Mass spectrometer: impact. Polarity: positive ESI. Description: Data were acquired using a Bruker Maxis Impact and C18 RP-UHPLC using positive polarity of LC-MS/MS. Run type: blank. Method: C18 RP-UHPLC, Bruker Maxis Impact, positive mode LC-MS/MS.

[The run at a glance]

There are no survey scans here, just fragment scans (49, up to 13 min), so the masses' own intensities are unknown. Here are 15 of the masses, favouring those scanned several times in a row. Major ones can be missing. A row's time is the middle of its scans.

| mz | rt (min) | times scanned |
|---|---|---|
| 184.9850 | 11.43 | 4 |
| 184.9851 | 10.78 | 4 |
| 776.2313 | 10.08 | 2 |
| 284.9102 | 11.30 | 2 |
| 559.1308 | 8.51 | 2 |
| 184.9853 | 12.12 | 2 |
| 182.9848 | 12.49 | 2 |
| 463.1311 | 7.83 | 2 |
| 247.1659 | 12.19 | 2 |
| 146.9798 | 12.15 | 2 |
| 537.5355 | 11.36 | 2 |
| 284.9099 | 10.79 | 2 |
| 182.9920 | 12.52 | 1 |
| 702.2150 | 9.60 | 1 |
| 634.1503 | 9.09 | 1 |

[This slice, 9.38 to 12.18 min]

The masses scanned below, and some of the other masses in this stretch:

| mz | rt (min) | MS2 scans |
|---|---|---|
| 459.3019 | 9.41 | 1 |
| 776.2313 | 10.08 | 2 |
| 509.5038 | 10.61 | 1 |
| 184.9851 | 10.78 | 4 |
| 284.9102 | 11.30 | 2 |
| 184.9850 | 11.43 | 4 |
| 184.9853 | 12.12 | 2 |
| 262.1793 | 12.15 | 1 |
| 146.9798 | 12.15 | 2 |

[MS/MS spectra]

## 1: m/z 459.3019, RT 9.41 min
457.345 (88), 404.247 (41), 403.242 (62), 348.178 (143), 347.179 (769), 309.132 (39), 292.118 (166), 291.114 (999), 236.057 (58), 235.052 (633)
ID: Likely formula C28H43O3P ([M+H]+, ion C28H44O3P+). Estimated probability 0.91. Class: Benzene and substituted derivatives.
Annotated peaks:
  m/z 235.052 C12H12O3P+
  m/z 291.114 C16H20O3P+
  m/z 347.179 C20H28O3P+
Ranked candidates for C28H43O3P [M+H]+:
  bis(2,4-ditert-butylphenyl) hydrogen phosphite, CC(C)(C)c1ccc(OP(O)Oc2ccc(C(C)(C)C)cc2C(C)(C)C)c(C(C)(C)C)c1, p=0.49
  bis(3,5-ditert-butylphenyl) hydrogen phosphite, CC(C)(C)c1cc(OP(O)Oc2cc(C(C)(C)C)cc(C(C)(C)C)c2)cc(C(C)(C)C)c1, p=0.03
  bis(3,4-ditert-butylphenyl) hydrogen phosphite, CC(C)(C)c1ccc(OP(O)Oc2ccc(C(C)(C)C)c(C(C)(C)C)c2)cc1C(C)(C)C, p=0.03
  none of these, p=0.45

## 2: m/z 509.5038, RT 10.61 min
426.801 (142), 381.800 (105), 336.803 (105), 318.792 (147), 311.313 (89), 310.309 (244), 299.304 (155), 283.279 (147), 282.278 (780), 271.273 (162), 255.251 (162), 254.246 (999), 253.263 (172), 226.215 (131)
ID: Likely formula C32H64N2O2 ([M+H]+, ion C32H65N2O2+). Estimated probability 0.92. Class: Fatty Acyls.
Annotated peaks:
  m/z 226.215 C14H28NO+
  m/z 253.263 C16H33N2+
  m/z 254.246 C16H32NO+
  m/z 271.273 C16H35N2O+
  m/z 282.278 C18H36NO+
  m/z 299.304 C18H39N2O+
  m/z 310.309 C20H40NO+
Ranked candidates for C32H64N2O2 [M+H]+:
  N-[2-(tetradecanoylamino)ethyl]hexadecanamide, CCCCCCCCCCCCCCCC(=O)NCCNC(=O)CCCCCCCCCCCCC, p=0.50
  none of these, p=0.50

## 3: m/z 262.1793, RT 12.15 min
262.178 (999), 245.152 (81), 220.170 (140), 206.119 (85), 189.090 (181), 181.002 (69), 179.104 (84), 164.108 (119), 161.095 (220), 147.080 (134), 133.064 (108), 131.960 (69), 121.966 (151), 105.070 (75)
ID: The ion is C16H24NO2+. Estimated probability 0.99.
Annotated peaks:
  m/z 105.070 C8H9+
  m/z 133.064 C9H9O+
  m/z 147.080 C10H11O+
  m/z 161.095 C11H13O+
  m/z 189.090 C12H13O2+ loss of C4H11N
  m/z 220.170 C14H22NO+ loss of C2H2O
  m/z 245.152 C16H21O2+ loss of NH3
  m/z 262.178 precursor

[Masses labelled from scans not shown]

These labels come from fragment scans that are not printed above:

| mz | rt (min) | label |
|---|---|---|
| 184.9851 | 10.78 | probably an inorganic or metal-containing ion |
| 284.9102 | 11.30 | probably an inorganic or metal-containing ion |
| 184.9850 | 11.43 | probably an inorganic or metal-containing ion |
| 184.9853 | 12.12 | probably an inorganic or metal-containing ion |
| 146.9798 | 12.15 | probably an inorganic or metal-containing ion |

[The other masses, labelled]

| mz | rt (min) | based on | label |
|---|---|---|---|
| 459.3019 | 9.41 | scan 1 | probably C28H43O3P [M+H]+ |
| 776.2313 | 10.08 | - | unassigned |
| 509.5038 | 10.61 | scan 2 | probably C32H64N2O2 [M+H]+ |
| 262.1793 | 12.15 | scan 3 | C16H24NO2+ |